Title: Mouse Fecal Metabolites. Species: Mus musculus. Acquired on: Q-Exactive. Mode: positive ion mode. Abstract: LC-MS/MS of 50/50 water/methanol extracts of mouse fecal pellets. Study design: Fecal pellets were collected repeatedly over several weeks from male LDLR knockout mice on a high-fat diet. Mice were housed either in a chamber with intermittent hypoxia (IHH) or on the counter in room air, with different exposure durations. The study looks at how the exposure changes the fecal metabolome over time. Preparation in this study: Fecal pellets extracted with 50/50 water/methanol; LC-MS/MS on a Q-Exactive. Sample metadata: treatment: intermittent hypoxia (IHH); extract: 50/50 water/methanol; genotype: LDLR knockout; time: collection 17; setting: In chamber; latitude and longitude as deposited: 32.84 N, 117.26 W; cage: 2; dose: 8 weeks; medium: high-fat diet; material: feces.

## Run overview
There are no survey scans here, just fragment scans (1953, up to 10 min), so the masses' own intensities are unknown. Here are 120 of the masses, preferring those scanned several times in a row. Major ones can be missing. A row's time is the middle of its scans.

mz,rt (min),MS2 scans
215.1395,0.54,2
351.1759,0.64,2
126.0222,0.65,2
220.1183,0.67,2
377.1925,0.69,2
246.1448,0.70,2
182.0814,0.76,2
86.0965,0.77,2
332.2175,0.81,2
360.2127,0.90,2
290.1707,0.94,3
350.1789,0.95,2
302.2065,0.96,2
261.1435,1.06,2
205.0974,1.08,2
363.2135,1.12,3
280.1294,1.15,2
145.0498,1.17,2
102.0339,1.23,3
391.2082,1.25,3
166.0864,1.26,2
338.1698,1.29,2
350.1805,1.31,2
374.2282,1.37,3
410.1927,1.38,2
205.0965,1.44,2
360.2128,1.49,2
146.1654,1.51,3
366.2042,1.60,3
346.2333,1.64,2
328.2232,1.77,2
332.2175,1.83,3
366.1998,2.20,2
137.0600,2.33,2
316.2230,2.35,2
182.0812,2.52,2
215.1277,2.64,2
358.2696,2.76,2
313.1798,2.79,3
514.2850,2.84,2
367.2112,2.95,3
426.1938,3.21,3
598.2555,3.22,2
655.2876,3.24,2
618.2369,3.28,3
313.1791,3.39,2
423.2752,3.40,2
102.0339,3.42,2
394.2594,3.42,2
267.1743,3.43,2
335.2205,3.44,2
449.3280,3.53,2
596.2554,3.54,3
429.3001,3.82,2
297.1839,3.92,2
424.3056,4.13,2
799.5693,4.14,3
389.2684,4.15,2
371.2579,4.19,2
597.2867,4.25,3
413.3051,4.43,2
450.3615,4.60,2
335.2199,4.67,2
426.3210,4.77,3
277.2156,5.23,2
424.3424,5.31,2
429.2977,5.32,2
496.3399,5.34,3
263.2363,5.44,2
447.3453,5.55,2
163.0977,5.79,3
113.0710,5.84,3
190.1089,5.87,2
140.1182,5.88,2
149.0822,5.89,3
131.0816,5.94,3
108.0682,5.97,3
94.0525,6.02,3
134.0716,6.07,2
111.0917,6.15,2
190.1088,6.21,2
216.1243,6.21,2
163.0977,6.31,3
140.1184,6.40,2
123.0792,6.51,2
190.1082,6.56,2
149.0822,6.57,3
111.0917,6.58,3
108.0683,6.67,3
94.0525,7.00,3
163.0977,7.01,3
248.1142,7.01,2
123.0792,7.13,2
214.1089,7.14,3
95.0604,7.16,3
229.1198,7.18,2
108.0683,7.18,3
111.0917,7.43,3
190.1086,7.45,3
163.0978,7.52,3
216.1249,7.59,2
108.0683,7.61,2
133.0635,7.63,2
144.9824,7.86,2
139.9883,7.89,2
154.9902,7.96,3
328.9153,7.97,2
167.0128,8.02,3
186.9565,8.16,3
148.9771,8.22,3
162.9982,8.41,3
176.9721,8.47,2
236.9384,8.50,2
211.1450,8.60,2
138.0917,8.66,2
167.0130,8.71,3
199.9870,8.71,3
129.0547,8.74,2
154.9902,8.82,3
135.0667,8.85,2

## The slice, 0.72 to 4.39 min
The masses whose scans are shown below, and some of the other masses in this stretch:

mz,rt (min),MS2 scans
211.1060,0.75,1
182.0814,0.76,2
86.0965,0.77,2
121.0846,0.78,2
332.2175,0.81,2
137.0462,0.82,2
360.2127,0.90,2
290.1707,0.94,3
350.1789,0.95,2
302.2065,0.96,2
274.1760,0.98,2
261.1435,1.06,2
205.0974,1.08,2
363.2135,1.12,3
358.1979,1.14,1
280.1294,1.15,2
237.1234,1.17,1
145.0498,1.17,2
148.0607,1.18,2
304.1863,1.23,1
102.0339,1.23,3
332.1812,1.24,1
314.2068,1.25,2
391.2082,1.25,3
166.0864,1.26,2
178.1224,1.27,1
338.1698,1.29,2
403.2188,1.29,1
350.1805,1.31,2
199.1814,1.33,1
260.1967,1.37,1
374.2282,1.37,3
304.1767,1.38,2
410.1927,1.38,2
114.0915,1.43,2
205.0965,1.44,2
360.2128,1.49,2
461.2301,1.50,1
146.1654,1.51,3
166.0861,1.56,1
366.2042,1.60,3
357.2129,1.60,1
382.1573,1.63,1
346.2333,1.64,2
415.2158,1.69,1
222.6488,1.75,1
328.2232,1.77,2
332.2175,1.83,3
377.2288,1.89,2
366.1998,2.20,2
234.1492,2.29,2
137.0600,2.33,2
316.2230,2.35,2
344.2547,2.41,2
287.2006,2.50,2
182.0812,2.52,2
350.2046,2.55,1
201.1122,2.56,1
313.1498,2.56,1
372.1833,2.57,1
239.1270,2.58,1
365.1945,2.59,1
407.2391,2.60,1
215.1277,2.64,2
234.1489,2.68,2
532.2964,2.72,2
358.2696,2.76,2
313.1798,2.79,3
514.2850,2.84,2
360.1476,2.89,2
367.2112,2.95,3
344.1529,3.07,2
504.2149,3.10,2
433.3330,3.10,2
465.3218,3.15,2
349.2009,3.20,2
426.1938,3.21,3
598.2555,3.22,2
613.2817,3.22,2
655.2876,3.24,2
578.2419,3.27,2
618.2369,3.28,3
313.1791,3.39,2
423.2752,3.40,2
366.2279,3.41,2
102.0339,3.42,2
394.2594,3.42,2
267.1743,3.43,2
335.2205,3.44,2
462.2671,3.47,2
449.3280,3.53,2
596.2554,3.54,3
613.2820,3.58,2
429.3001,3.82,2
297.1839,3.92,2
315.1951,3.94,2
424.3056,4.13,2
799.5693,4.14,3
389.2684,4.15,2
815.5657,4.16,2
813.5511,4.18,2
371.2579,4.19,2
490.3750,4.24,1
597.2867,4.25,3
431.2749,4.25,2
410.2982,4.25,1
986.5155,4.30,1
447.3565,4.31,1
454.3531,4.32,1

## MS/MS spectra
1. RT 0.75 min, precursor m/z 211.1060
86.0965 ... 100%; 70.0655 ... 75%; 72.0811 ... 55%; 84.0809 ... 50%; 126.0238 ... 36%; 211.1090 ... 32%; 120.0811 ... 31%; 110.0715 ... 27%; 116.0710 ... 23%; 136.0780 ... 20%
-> Ion C8H16N2NaO3+, likely [M+Na]+ of C8H16N2O3; structure open. (p = 0.87). Likely class: Carboxylic acids and derivatives. This ion alone may not settle the call.
Peak formulas, by exact mass: 120.0811 C8H10N+; 116.0710 C5H10NO2+ (C3H6NNaO lost); 86.0965 C5H12N+; 84.0809 C5H10N+; 72.0811 C4H10N+; 70.0655 C4H8N+

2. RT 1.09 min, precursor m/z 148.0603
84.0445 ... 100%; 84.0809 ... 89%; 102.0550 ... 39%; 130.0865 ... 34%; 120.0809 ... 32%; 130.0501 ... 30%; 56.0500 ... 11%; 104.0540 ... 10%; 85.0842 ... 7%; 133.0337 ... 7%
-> glutamic acid, NC(CCC(=O)O)C(=O)O; C5H9NO4, [M+H]+. No standard was run. (p = 0.96). Likely class: Carboxylic acids and derivatives.
Ranked candidates for C5H9NO4 [M+H]+: glutamic acid, NC(CCC(=O)O)C(=O)O, p=0.96; something else, p=0.04
Peak formulas, by exact mass: 130.0501 C5H8NO3+ (H2O lost); 102.0550 C4H8NO2+ (CH2O2 lost); 84.0445 C4H6NO+ (CH2O2 + H2O lost); 56.0500 C3H6N+ (C2H4O4 lost)

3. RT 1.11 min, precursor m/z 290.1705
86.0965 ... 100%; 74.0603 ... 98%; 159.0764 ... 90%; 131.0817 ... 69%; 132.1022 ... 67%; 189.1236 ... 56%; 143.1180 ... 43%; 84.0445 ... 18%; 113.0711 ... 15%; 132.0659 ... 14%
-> Ion C12H24N3O5+, likely [M+H]+ of C12H23N3O5; structure open. (p = 1.00).
Ranked candidates for C12H23N3O5 [M+H]+: Thr-Gly-Leu, CC(C)CC(NC(=O)CNC(=O)C(N)C(C)O)C(=O)O, p=0.29; Thr-Gly-Ile, CCC(C)C(NC(=O)CNC(=O)C(N)C(C)O)C(=O)O, p=0.13; something else, p=0.58
Peak formulas, by exact mass: 189.1236 C8H17N2O3+; 159.0764 C6H11N2O3+; 143.1180 C7H15N2O+; 132.1022 C6H14NO2+; 132.0659 C5H10NO3+; 131.0817 C5H11N2O2+; 113.0711 C5H9N2O+; 86.0965 C5H12N+; 84.0445 C4H6NO+; 74.0603 C3H8NO+

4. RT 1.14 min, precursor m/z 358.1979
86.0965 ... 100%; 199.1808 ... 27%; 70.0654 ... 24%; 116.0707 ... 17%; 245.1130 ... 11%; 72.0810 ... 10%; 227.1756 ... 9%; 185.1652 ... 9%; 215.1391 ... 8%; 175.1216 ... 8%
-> Ion C16H28N3O6+, likely [M+H]+ of C16H27N3O6; structure open. (p = 0.95). Likely class: Carboxylic acids and derivatives.
Ranked candidates for C16H27N3O6 [M+H]+: Pro-Glu-Ile, CCC(C)C(NC(=O)C(CCC(=O)O)NC(=O)C1CCCN1)C(=O)O, p=0.12; Glu-Ile-Pro, CCC(C)C(NC(=O)C(N)CCC(=O)O)C(=O)N1CCCC1C(=O)O, p=0.03; something else, p=0.85
Peak formulas, by exact mass: 245.1130 C10H17N2O5+; 227.1756 C12H23N2O2+; 215.1391 C10H19N2O3+; 199.1808 C11H23N2O+; 185.1652 C10H21N2O+; 116.0707 C5H10NO2+; 86.0965 C5H12N+; 72.0810 C4H10N+; 70.0654 C4H8N+

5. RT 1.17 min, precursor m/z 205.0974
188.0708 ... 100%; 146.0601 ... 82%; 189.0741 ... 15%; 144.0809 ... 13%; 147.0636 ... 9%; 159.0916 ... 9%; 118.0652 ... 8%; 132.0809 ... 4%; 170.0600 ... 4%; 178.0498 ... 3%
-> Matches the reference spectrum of Tryptophan. Formula C11H12N2O2, ion [M+H]+, structure NC(Cc1c[nH]c2ccccc12)C(=O)O. Ambiguous: O=C(O)CNCc1c[nH]c2ccccc12 fits too.
Peak formulas, by exact mass: 188.0708 C11H10NO2+ (NH3 lost); 170.0600 C11H8NO+ (H2O + NH3 lost); 159.0916 C10H11N2+ (CH2O2 lost); 146.0601 C9H8NO+ (C2H5NO lost); 144.0809 C10H10N+ (CH3NO2 lost); 132.0809 C9H10N+ (C2H3NO2 lost); 118.0652 C8H8N+ (C3H5NO2 lost)

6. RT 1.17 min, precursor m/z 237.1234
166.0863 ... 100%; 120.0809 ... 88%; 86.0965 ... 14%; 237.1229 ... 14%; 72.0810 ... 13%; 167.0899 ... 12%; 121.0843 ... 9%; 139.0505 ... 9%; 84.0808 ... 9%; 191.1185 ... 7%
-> Ion C12H17N2O3+, likely [M+H]+ of C12H16N2O3; structure open. (p = 1.00).
Ranked candidates for C12H16N2O3 [M+H]+: Ala-phe, CC(N)C(=O)NC(Cc1ccccc1)C(=O)O, p=0.26; beta-Ala-Phe, NCCC(=O)NC(Cc1ccccc1)C(=O)O, p=0.05; 2-[[2-(methylamino)acetyl]amino]-3-phenylpropanoic acid, CNCC(=O)NC(Cc1ccccc1)C(=O)O (in silico), p=0.03; something else, p=0.66
Peak formulas, by exact mass: 237.1229 C12H17N2O3+ (precursor); 191.1185 C11H15N2O+ (CH2O2 lost); 166.0863 C9H12NO2+ (C3H5NO lost); 139.0505 C6H7N2O2+ (C6H10O lost); 120.0809 C8H10N+; 86.0965 C5H12N+; 84.0808 C5H10N+; 72.0810 C4H10N+

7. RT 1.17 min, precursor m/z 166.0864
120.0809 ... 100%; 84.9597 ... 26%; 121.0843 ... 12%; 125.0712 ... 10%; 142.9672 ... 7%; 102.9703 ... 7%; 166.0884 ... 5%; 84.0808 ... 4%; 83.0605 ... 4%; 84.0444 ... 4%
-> Ion formula C9H12NO2+; adduct and structure open. (p = 1.00). Likely class: Carboxylic acids and derivatives. May be an in-source fragment.
Peak formulas, by exact mass: 120.0809 C8H10N+ (CH2O2 lost); 84.0808 C5H10N+ (C4H2O2 lost)

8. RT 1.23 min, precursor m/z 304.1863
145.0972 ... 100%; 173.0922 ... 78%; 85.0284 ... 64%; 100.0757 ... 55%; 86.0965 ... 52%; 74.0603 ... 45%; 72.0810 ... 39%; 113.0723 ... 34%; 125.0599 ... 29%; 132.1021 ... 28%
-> Ion C13H26N3O5+, likely [M+H]+ of C13H25N3O5; structure open. (p = 0.95).
Peak formulas, by exact mass: 173.0922 C7H13N2O3+; 145.0972 C6H13N2O2+; 132.1021 C6H14NO2+; 125.0599 C7H9O2+; 100.0757 C5H10NO+; 86.0965 C5H12N+; 85.0284 C4H5O2+; 74.0603 C3H8NO+; 72.0810 C4H10N+

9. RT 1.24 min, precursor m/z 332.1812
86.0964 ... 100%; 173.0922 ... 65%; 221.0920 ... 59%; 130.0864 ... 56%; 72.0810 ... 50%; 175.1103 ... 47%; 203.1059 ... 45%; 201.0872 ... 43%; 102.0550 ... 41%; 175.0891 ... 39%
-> Ion C14H26N3O6+, likely [M+H]+ of C14H25N3O6; structure open. (p = 0.99).
Peak formulas, by exact mass: 221.0920 C11H13N2O3+; 203.1059 C13H15O2+; 201.0872 C8H13N2O4+; 175.1103 C10H13N3+•; 173.0922 C7H13N2O3+; 130.0864 C6H12NO2+; 102.0550 C4H8NO2+; 86.0964 C5H12N+; 72.0810 C4H10N+

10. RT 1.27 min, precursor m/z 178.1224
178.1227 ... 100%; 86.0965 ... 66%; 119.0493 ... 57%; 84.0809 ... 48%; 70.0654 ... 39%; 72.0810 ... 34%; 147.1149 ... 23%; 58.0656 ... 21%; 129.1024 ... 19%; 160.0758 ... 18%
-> Ion formula C11H16NO+; adduct and structure open. (p = 0.99).
Ranked candidates for C11H16NO [M]+: (2-formylphenyl)methyl-trimethylazanium, C[N+](C)(C)Cc1ccccc1C=O, p=0.28; (3-formylphenyl)methyl-trimethylazanium, C[N+](C)(C)Cc1cccc(C=O)c1, p=0.22; trimethyl(phenacyl)azanium, C[N+](C)(C)CC(=O)c1ccccc1, p=0.10; something else, p=0.40
Peak formulas, by exact mass: 178.1227 C11H16NO+ (precursor); 119.0493 C8H7O+ (C3H9N lost); 86.0965 C5H12N+ (C6H4O lost); 84.0809 C5H10N+ (C6H6O lost); 72.0810 C4H10N+; 70.0654 C4H8N+; 58.0656 C3H8N+

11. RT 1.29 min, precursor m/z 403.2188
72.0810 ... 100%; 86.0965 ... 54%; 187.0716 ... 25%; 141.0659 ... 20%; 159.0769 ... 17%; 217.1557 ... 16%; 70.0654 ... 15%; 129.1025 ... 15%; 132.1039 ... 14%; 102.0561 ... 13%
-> Ion C17H31N4O7+, likely [M+H]+ of C17H30N4O7; structure open. (p = 0.97).
Peak formulas, by exact mass: 217.1557 C10H21N2O3+; 187.0716 C7H11N2O4+; 159.0769 C6H11N2O3+; 141.0659 C6H9N2O2+; 129.1025 C6H13N2O+; 102.0561 C4H8NO2+; 86.0965 C5H12N+; 72.0810 C4H10N+; 70.0654 C4H8N+

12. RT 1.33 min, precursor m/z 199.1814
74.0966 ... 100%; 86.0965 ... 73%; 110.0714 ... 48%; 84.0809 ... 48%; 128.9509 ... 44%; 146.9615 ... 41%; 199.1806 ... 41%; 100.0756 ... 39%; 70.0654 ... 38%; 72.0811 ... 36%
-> Ion C11H23N2O+, likely [M+H]+ of C11H22N2O; structure open. A better scan would help confirm this. (p = 0.74).
Ranked candidates for C11H22N2O [M+H]+: 3-cyclohexyl-1,1-diethylurea, CCN(CC)C(=O)NC1CCCCC1, p=0.23; something else, p=0.77
Peak formulas, by exact mass: 199.1806 C11H23N2O+ (precursor); 100.0756 C5H10NO+ (C6H13N lost); 86.0965 C5H12N+; 84.0809 C5H10N+; 74.0966 C4H12N+; 72.0811 C4H10N+; 70.0654 C4H8N+

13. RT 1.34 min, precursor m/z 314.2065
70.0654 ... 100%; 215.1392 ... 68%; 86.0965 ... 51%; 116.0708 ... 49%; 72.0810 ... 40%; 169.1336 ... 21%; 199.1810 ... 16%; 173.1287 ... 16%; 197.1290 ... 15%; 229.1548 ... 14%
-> Ion C15H28N3O4+, likely [M+H]+ of C15H27N3O4; structure open. (p = 0.97).
Peak formulas, by exact mass: 229.1548 C11H21N2O3+ (C4H7NO lost); 215.1392 C10H19N2O3+ (C5H9NO lost); 199.1810 C11H23N2O+; 197.1290 C10H17N2O2+; 173.1287 C8H17N2O2+; 169.1336 C9H17N2O+; 116.0708 C5H10NO2+; 86.0965 C5H12N+; 72.0810 C4H10N+; 70.0654 C4H8N+

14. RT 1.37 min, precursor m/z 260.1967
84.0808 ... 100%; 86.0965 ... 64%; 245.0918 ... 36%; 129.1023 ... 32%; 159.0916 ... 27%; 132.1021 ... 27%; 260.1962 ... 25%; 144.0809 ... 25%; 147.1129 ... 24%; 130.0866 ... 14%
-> Ion C12H26N3O3+, likely [M+H]+ of C12H25N3O3; structure open. (p = 0.99).
Peak formulas, by exact mass: 260.1962 C12H26N3O3+ (precursor); 147.1129 C6H15N2O2+; 132.1021 C6H14NO2+; 130.0866 C6H12NO2+; 129.1023 C6H13N2O+; 86.0965 C5H12N+; 84.0808 C5H10N+

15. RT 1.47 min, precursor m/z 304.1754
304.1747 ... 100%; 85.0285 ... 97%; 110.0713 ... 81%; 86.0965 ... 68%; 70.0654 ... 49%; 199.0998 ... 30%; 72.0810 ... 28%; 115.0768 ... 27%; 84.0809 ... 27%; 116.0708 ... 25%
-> acylcarnitine; CAR 7:1;O2; C14H25NO6; [M+H]+.
Peak formulas, by exact mass: 304.1747 C14H26NO6+ (precursor); 199.0998 C13H13NO+•; 116.0708 C5H10NO2+; 86.0965 C5H12N+; 85.0285 C4H5O2+; 84.0809 C5H10N+; 72.0810 C4H10N+; 70.0654 C4H8N+

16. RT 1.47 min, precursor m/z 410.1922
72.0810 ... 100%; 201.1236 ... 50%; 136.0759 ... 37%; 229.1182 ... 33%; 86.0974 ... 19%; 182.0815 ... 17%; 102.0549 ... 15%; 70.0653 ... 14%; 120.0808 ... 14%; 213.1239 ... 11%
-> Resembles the [M+H]+ spectrum of Glu-Val-Phe (CC(C)C(NC(=O)C(N)CCC(=O)O)C(=O)NC(Cc1ccccc1)C(=O)O, m/z 394.1973); the precursor differs by +O. Formula C19H27N3O7, [M+H]+. Treat the relationship as a lead only.
Peak formulas, by exact mass: 229.1182 C10H17N2O4+; 213.1239 C10H17N2O3+; 201.1236 C9H17N2O3+; 182.0815 C9H12NO3+; 136.0759 C8H10NO+; 120.0808 C8H10N+; 102.0549 C4H8NO2+; 86.0974 C5H12N+; 72.0810 C4H10N+; 70.0653 C4H8N+

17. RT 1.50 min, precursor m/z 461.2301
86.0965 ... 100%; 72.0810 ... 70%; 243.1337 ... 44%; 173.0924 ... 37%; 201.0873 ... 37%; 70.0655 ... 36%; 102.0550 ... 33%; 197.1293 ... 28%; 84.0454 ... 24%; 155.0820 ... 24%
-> Fragments with one fitting formula: 102.0550 C4H8NO2+, 86.0965 C5H12N+, 84.0454 C4H6NO+, 72.0810 C4H10N+, 70.0655 C4H8N+.

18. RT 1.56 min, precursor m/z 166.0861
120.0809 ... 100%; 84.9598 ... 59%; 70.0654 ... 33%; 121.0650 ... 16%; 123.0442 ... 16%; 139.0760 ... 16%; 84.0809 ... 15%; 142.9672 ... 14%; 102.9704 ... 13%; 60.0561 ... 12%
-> Ion C9H12NO2+, likely [M+H]+ of C9H11NO2; structure open. (p = 0.91).
Ranked candidates: Cinnamic acid, O=C(O)C=Cc1ccccc1 as [M+NH4]+, p=0.10; Phenylalanine, NC(Cc1ccccc1)C(=O)O as [M+H]+, p=0.03; something else, p=0.87
Peak formulas, by exact mass: 139.0760 C8H11O2+ (HCN lost); 123.0442 C7H7O2+ (C2H5N lost); 121.0650 C8H9O+ (CH3NO lost); 120.0809 C8H10N+ (CH2O2 lost); 84.0809 C5H10N+ (C4H2O2 lost); 70.0654 C4H8N+ (C5H4O2 lost)

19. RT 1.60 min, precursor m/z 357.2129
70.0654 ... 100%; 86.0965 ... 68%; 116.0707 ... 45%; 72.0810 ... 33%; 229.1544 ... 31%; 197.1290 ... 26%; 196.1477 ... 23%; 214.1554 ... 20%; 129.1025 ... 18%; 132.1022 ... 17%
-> Ion C16H29N4O5+, likely [M+H]+ of C16H28N4O5; structure open. (p = 1.00).
Ranked candidates for C16H28N4O5 [M+H]+: Gln-Leu-Pro, CC(C)CC(NC(=O)C(N)CCC(N)=O)C(=O)N1CCCC1C(=O)O, p=0.12; Gln-Ile-Pro, CCC(C)C(NC(=O)C(N)CCC(N)=O)C(=O)N1CCCC1C(=O)O, p=0.08; something else, p=0.80
Peak formulas, by exact mass: 229.1544 C11H21N2O3+; 214.1554 C10H20N3O2+; 197.1290 C10H17N2O2+; 132.1022 C6H14NO2+; 129.1025 C6H13N2O+; 116.0707 C5H10NO2+; 86.0965 C5H12N+; 72.0810 C4H10N+; 70.0654 C4H8N+

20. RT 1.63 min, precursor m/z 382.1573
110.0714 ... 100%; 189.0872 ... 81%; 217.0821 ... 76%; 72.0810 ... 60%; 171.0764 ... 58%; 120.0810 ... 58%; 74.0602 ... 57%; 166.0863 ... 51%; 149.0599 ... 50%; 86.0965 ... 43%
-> Ion C17H24N3O7+, likely [M+H]+ of C17H23N3O7; structure open. (p = 0.94).
Ranked candidates for C17H23N3O7 [M+H]+: Asp-Thr-Phe, CC(O)C(NC(=O)C(N)CC(=O)O)C(=O)NC(Cc1ccccc1)C(=O)O, p=0.09; Ser-Glu-Phe, NC(CO)C(=O)NC(CCC(=O)O)C(=O)NC(Cc1ccccc1)C(=O)O, p=0.07; Glu-Ser-Phe, NC(CCC(=O)O)C(=O)NC(CO)C(=O)NC(Cc1ccccc1)C(=O)O, p=0.04; something else, p=0.80
Peak formulas, by exact mass: 217.0821 C8H13N2O5+; 189.0872 C7H13N2O4+; 171.0764 C7H11N2O3+; 166.0863 C9H12NO2+; 149.0599 C9H9O2+; 120.0810 C8H10N+; 110.0714 C5H8N3+; 86.0965 C5H12N+; 74.0602 C3H8NO+; 72.0810 C4H10N+

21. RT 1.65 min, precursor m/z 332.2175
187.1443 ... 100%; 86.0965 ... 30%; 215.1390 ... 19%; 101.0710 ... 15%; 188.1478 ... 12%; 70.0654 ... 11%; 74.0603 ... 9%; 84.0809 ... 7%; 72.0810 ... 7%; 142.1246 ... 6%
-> Ion C15H30N3O5+, likely [M+H]+ of C15H29N3O5; structure open. (p = 0.98).
Ranked candidates for C15H29N3O5 [M+H]+: Thr-Leu-Val, CC(C)CC(NC(=O)C(N)C(C)O)C(=O)NC(C(=O)O)C(C)C, p=0.16; Thr-Ile-Val, CCC(C)C(NC(=O)C(N)C(C)O)C(=O)NC(C(=O)O)C(C)C, p=0.11; something else, p=0.73
Peak formulas, by exact mass: 215.1390 C10H19N2O3+; 187.1443 C9H19N2O2+; 101.0710 C4H9N2O+; 86.0965 C5H12N+; 84.0809 C5H10N+; 74.0603 C3H8NO+; 72.0810 C4H10N+; 70.0654 C4H8N+

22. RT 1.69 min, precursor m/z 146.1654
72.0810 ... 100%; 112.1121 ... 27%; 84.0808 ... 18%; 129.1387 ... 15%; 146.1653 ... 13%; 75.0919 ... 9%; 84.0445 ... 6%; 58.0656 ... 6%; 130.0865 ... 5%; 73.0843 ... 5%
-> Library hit: spermidine; C7H19N3; [M+H]+; NCCCCNCCCN.
Peak formulas, by exact mass: 146.1653 C7H20N3+ (precursor); 129.1387 C7H17N2+ (NH3 lost); 75.0919 C3H11N2+ (C4H9N lost); 72.0810 C4H10N+ from *CCCCN; 58.0656 C3H8N+ (C4H12N2 lost)

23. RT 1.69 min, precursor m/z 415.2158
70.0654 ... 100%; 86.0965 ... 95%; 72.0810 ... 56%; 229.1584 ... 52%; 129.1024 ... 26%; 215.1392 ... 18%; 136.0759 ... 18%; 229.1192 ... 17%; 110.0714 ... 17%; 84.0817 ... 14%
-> Ion C18H31N4O7+, likely [M+H]+ of C18H30N4O7; structure open. (p = 0.97).
Peak formulas, by exact mass: 229.1584 C16H21O+; 229.1192 C10H17N2O4+; 215.1392 C10H19N2O3+; 136.0759 C8H10NO+; 129.1024 C6H13N2O+; 110.0714 C5H8N3+; 86.0965 C5H12N+; 84.0817 C5H10N+; 72.0810 C4H10N+; 70.0654 C4H8N+

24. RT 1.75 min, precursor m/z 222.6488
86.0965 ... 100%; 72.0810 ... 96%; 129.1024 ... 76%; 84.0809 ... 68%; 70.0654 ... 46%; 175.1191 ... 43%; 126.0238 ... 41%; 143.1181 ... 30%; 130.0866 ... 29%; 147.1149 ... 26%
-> Unknown.

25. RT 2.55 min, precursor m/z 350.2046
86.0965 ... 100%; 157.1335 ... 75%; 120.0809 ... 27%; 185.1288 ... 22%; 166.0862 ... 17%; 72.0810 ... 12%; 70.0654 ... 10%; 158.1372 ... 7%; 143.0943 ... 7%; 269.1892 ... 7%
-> Ion C18H28N3O4+, likely [M+H]+ of C18H27N3O4; structure open. (p = 0.97). Likely class: Polypeptides.
Ranked candidates for C18H27N3O4 [M+H]+: Ala-Ile-Phe, CCC(C)C(NC(=O)C(C)N)C(=O)NC(Cc1ccccc1)C(=O)O, p=0.08; Leu-Ala-Phe, CC(C)CC(N)C(=O)NC(C)C(=O)NC(Cc1ccccc1)C(=O)O, p=0.05; something else, p=0.87
Peak formulas, by exact mass: 185.1288 C9H17N2O2+; 166.0862 C9H12NO2+; 157.1335 C8H17N2O+; 120.0809 C8H10N+; 86.0965 C5H12N+; 72.0810 C4H10N+; 70.0654 C4H8N+

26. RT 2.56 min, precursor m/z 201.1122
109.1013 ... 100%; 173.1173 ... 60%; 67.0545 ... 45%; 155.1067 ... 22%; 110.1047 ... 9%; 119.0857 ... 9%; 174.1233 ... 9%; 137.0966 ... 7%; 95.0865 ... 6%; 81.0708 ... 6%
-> Tentatively Camphoric acid, CC1(C(=O)O)CCC(C(=O)O)C1(C)C (C10H16O4, [M+H]+). (p = 0.62).
Ranked candidates for C10H16O4 [M+H]+: Camphoric acid, CC1(C(=O)O)CCC(C(=O)O)C1(C)C, p=0.62; something else, p=0.38
Peak formulas, by exact mass: 173.1173 C9H17O3+ (CO lost); 155.1067 C9H15O2+ (CH2O2 lost); 137.0966 C9H13O+ (CH2O2 + H2O lost); 119.0857 C9H11+; 109.1013 C8H13+ (C2H4O4 lost); 95.0865 C7H11+; 81.0708 C6H9+; 67.0545 C5H7+

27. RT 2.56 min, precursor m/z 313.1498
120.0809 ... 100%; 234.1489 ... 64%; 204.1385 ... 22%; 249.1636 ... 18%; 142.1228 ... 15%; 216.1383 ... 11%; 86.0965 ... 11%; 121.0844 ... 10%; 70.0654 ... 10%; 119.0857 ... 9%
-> Best ion formula, uncertain: C13H21N4O5+. This spectrum alone may not be enough to confirm it. (p = 0.66).
Peak formulas, by exact mass: 234.1489 C12H18N4O+•; 216.1383 C12H16N4+•; 204.1385 C11H16N4+•; 142.1228 C8H16NO+; 120.0809 C8H10N+; 119.0857 C9H11+; 86.0965 C5H12N+; 70.0654 C4H8N+

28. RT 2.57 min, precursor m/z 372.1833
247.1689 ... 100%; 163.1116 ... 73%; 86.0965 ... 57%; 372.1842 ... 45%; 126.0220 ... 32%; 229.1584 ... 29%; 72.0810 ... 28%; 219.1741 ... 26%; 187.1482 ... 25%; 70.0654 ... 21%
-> Ion C18H30NO5S+, likely [M+H]+ of C18H29NO5S; structure open. (p = 0.76).
Peak formulas, by exact mass: 372.1842 C18H30NO5S+ (precursor); 247.1689 C16H23O2+; 229.1584 C16H21O+; 219.1741 C15H23O+; 187.1482 C14H19+; 163.1116 C11H15O+; 126.0220 C2H8NO3S+; 86.0965 C5H12N+; 72.0810 C4H10N+; 70.0654 C4H8N+

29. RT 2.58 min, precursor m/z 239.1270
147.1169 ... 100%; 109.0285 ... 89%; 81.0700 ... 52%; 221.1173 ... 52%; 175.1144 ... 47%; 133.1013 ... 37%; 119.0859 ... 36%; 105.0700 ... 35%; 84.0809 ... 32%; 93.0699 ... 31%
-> Neutral losses: H2O to 221.1173, C6H10O4 to 93.0699. Fragments with one fitting formula: 147.1169 C11H15+, 133.1013 C10H13+, 119.0859 C9H11+, 105.0700 C8H9+, 93.0699 C7H9+, 84.0809 C5H10N+, 81.0700 C6H9+.

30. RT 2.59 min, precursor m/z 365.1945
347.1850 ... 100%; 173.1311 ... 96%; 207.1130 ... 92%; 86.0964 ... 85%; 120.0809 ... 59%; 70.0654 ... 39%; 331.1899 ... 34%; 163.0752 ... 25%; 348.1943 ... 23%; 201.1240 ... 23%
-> Neutral losses: H2O to 347.1850. Fragments with one fitting formula: 120.0809 C8H10N+, 86.0964 C5H12N+, 70.0654 C4H8N+.

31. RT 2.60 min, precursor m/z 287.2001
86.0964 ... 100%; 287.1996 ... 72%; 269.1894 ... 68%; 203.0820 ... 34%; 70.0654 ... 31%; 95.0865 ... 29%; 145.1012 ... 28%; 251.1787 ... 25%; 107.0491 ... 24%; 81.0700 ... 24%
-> Neutral losses: H2O to 269.1894, 2 H2O to 251.1787. Fragments with one fitting formula: 145.1012 C11H13+, 95.0865 C7H11+, 86.0964 C5H12N+, 81.0700 C6H9+, 70.0654 C4H8N+.

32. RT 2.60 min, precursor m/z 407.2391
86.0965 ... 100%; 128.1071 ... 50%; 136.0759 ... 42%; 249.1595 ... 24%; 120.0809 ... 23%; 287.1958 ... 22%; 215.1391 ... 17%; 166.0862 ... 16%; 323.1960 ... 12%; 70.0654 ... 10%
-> Tentative formulas, best first: C18H35N2O8+ 0.57. The first would be C18H34N2O8 as [M+H]+. Under C18H35N2O8+: assigned ions: 323.1960 C17H27N2O4+, 287.1958 C14H27N2O4+, 215.1391 C10H19N2O3+, 166.0862 C9H12NO2+, 136.0759 C8H10NO+, 128.1071 C7H14NO+, 120.0809 C8H10N+, 86.0965 C5H12N+, 70.0654 C4H8N+.

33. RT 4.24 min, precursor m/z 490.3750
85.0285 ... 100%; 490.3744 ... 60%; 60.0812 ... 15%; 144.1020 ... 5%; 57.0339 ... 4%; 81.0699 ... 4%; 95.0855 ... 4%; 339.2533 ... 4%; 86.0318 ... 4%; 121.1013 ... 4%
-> Tentative formulas, best first: C26H52NO7+ 0.39. Fragments with one fitting formula: 85.0285 C4H5O2+, 60.0812 C3H10N+.

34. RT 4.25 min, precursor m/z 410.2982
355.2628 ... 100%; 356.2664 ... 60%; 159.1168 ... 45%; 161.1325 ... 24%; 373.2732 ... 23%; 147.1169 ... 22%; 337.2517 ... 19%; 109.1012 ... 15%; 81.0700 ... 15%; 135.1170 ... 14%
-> Likely Muricholic acid, CC(CCC(=O)O)C1CCC2C3C(O)C(O)C4CC(O)CCC4(C)C3CCC12C or a close isomer (C24H40O5, [M+H]+). The selected precursor is its M+1 isotope peak. (p = 0.86)

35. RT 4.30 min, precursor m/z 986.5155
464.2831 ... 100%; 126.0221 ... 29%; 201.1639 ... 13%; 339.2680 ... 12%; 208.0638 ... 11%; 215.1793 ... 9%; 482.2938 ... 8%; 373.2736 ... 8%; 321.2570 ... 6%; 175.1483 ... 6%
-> No annotation.

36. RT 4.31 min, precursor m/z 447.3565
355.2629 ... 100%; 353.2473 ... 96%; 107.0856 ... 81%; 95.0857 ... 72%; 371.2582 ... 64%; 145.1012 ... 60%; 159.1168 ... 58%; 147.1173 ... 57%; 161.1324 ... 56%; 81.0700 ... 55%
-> Fragments with one fitting formula: 161.1324 C12H17+, 159.1168 C12H15+, 147.1173 C11H15+, 145.1012 C11H13+, 107.0856 C8H11+, 95.0857 C7H11+, 81.0700 C6H9+.

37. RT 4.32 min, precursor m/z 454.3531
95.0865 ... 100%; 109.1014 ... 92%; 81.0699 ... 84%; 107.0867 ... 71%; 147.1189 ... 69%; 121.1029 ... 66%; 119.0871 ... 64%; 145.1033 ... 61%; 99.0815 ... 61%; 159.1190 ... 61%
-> Fragments with one fitting formula: 109.1014 C8H13+, 107.0867 C8H11+, 99.0815 C6H11O+, 95.0865 C7H11+, 81.0699 C6H9+.

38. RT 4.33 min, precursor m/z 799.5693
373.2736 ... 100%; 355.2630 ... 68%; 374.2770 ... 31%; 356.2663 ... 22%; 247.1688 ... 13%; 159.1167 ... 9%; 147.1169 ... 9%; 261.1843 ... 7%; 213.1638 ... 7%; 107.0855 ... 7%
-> Best ion formula, uncertain: C48H79O9+. This ion alone may not settle the call. (p = 0.85).
Peak formulas, by exact mass: 373.2736 C24H37O3+; 355.2630 C24H35O2+; 261.1843 C17H25O2+; 247.1688 C16H23O2+; 213.1638 C16H21+; 159.1167 C12H15+; 147.1169 C11H15+; 107.0855 C8H11+

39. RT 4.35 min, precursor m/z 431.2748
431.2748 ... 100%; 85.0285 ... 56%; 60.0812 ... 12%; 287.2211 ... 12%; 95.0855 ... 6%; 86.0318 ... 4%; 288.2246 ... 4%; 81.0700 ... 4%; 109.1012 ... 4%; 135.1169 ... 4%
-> [M+Na]+ of C24H40O5; a weak lead is Muricholic acid, CC(CCC(=O)O)C1CCC2C3C(O)C(O)C4CC(O)CCC4(C)C3CCC12C or something close to it. A better scan would help confirm this. (p = 0.53).
Ranked candidates for C24H40O5 [M+Na]+: Muricholic acid, CC(CCC(=O)O)C1CCC2C3C(O)C(O)C4CC(O)CCC4(C)C3CCC12C, p=0.09; 3alpha,11beta,12beta-Trihydroxy-5beta-cholan-24-oic Acid, CC(CCC(=O)O)C1CCC2C3CCC4CC(O)CCC4(C)C3C(O)C(O)C12C, p=0.05; 1,3,12-Trihydroxycholan-24-oic acid, CC(CCC(=O)O)C1CCC2C3CCC4CC(O)CC(O)C4(C)C3CC(O)C12C, p=0.04; something else, p=0.82
Peak formulas, by exact mass: 431.2748 C24H40NaO5+ (precursor); 287.2211 C16H31O4+; 135.1169 C10H15+; 109.1012 C8H13+; 95.0855 C7H11+; 85.0285 C4H5O2+; 81.0700 C6H9+

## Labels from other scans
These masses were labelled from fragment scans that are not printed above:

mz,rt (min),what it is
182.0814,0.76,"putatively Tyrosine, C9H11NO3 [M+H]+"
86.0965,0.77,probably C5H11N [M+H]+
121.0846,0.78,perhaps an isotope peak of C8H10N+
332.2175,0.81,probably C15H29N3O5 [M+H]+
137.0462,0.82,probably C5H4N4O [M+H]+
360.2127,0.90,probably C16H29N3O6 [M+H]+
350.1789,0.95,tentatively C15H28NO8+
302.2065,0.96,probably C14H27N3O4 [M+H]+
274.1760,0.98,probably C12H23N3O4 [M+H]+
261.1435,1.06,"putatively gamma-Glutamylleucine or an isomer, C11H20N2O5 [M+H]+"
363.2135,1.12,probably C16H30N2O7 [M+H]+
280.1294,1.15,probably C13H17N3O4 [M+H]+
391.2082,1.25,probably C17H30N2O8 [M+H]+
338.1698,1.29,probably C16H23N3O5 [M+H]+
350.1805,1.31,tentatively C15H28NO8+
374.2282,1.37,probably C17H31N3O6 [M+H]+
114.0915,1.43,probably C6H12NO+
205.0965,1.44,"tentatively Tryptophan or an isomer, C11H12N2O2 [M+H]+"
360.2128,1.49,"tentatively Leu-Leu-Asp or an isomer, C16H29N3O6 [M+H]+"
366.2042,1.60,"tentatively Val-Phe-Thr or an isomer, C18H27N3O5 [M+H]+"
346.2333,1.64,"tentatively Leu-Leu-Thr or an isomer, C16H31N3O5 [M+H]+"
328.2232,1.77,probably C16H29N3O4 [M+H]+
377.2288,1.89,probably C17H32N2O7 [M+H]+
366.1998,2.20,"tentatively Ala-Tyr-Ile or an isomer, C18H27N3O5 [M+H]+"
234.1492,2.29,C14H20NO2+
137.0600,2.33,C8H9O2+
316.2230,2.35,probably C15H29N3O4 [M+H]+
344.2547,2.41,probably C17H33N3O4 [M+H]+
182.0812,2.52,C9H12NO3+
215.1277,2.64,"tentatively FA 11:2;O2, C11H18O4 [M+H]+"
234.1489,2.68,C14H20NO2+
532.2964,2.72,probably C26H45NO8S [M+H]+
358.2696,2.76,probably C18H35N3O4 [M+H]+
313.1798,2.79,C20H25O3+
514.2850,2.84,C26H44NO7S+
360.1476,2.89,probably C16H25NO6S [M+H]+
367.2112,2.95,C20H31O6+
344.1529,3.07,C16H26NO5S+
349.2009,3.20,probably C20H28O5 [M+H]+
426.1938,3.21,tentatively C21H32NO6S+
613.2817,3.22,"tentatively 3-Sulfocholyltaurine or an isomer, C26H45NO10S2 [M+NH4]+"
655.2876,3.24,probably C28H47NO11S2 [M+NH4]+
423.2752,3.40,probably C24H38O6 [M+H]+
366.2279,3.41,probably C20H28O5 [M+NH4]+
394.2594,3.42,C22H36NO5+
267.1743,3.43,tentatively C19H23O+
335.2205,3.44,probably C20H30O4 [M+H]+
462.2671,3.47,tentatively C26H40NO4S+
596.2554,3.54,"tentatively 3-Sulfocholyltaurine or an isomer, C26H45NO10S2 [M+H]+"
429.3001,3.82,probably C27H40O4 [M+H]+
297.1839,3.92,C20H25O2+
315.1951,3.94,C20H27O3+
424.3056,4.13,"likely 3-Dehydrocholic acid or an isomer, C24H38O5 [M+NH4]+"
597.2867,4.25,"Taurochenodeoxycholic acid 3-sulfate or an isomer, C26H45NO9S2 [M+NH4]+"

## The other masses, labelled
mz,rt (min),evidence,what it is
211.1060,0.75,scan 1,probably C8H16N2O3 [M+Na]+
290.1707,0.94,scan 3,probably C12H23N3O5 [M+H]+
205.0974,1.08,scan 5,"putatively Tryptophan or an isomer, C11H12N2O2 [M+H]+"
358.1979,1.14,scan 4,probably C16H27N3O6 [M+H]+
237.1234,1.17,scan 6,probably C12H16N2O3 [M+H]+
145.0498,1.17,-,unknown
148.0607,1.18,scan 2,"glutamic acid, C5H9NO4 [M+H]+"
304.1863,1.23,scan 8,probably C13H25N3O5 [M+H]+
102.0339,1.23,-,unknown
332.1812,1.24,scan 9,probably C14H25N3O6 [M+H]+
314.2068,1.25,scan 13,probably C15H27N3O4 [M+H]+
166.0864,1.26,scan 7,C9H12NO2+
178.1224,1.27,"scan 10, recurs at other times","C11H16NO+ (perhaps background, or a peak's tail)"
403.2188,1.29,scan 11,probably C17H30N4O7 [M+H]+
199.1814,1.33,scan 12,probably C11H22N2O [M+H]+
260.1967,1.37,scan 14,probably C12H25N3O3 [M+H]+
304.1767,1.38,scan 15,"CAR 7:1;O2, C14H25NO6 [M+H]+"
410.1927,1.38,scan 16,probably C19H27N3O7 [M+H]+
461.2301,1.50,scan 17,unknown
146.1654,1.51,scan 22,"putatively spermidine, C7H19N3 [M+H]+"
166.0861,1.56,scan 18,probably C9H11NO2 [M+H]+
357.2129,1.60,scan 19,probably C16H28N4O5 [M+H]+
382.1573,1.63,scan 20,probably C17H23N3O7 [M+H]+
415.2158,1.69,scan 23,probably C18H30N4O7 [M+H]+
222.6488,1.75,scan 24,unknown
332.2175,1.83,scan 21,probably C15H29N3O5 [M+H]+
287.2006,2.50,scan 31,unknown
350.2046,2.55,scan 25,probably C18H27N3O4 [M+H]+
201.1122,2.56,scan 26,"tentatively Camphoric acid, C10H16O4 [M+H]+"
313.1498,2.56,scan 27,tentatively C13H21N4O5+
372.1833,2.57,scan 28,probably C18H29NO5S [M+H]+
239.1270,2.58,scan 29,unknown
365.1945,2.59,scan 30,unknown
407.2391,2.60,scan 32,unknown
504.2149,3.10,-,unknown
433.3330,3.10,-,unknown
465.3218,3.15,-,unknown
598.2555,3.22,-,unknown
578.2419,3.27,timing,probably [M+H-H2O]+ of the molecule that gives 613.2817 (tentatively 3-Sulfocholyltaurine or an isomer)
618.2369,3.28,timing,probably [M+Na]+ of the molecule that gives 613.2817 (tentatively 3-Sulfocholyltaurine or an isomer)
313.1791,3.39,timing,probably [M+H-2H2O]+ of the molecule that gives 366.2279 (C20H28O5)
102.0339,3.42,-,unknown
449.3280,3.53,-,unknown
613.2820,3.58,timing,probably [M+NH4]+ of the molecule that gives 596.2554 (tentatively 3-Sulfocholyltaurine or an isomer)
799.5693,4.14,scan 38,tentatively C48H79O9+
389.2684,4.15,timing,probably [M+H-H2O]+ of the molecule that gives 424.3056 (likely 3-Dehydrocholic acid or an isomer)
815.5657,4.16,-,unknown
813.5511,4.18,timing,probably [2M+H]+ of the molecule that gives 424.3056 (likely 3-Dehydrocholic acid or an isomer)
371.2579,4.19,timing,probably [M+H-2H2O]+ of the molecule that gives 424.3056 (likely 3-Dehydrocholic acid or an isomer)
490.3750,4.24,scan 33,unknown
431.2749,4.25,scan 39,"tentatively Muricholic acid or an isomer, C24H40O5 [M+Na]+"
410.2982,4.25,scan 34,perhaps an isotope peak of C24H41O5+
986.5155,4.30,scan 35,unknown
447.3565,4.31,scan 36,unknown
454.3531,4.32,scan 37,unknown

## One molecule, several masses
- At 3.22 min, 3 masses probably come from one molecule, tentatively 3-Sulfocholyltaurine or an isomer (C26H45NO10S2): 613.2817 [M+NH4]+, 618.2369 [M+Na]+ and 578.2419 [M+H-H2O]+.
- At 3.41 min, 2 masses probably come from one molecule, C20H28O5: 366.2279 [M+NH4]+ and 313.1791 [M+H-2H2O]+.
- At 3.54 min, 2 masses probably come from one molecule, tentatively 3-Sulfocholyltaurine or an isomer (C26H45NO10S2): 596.2554 [M+H]+ and 613.2820 [M+NH4]+.
- At 4.13 min, 4 masses probably come from one molecule, likely 3-Dehydrocholic acid or an isomer (C24H38O5): 424.3056 [M+NH4]+, 389.2684 [M+H-H2O]+, 371.2579 [M+H-2H2O]+ and 813.5511 [2M+H]+.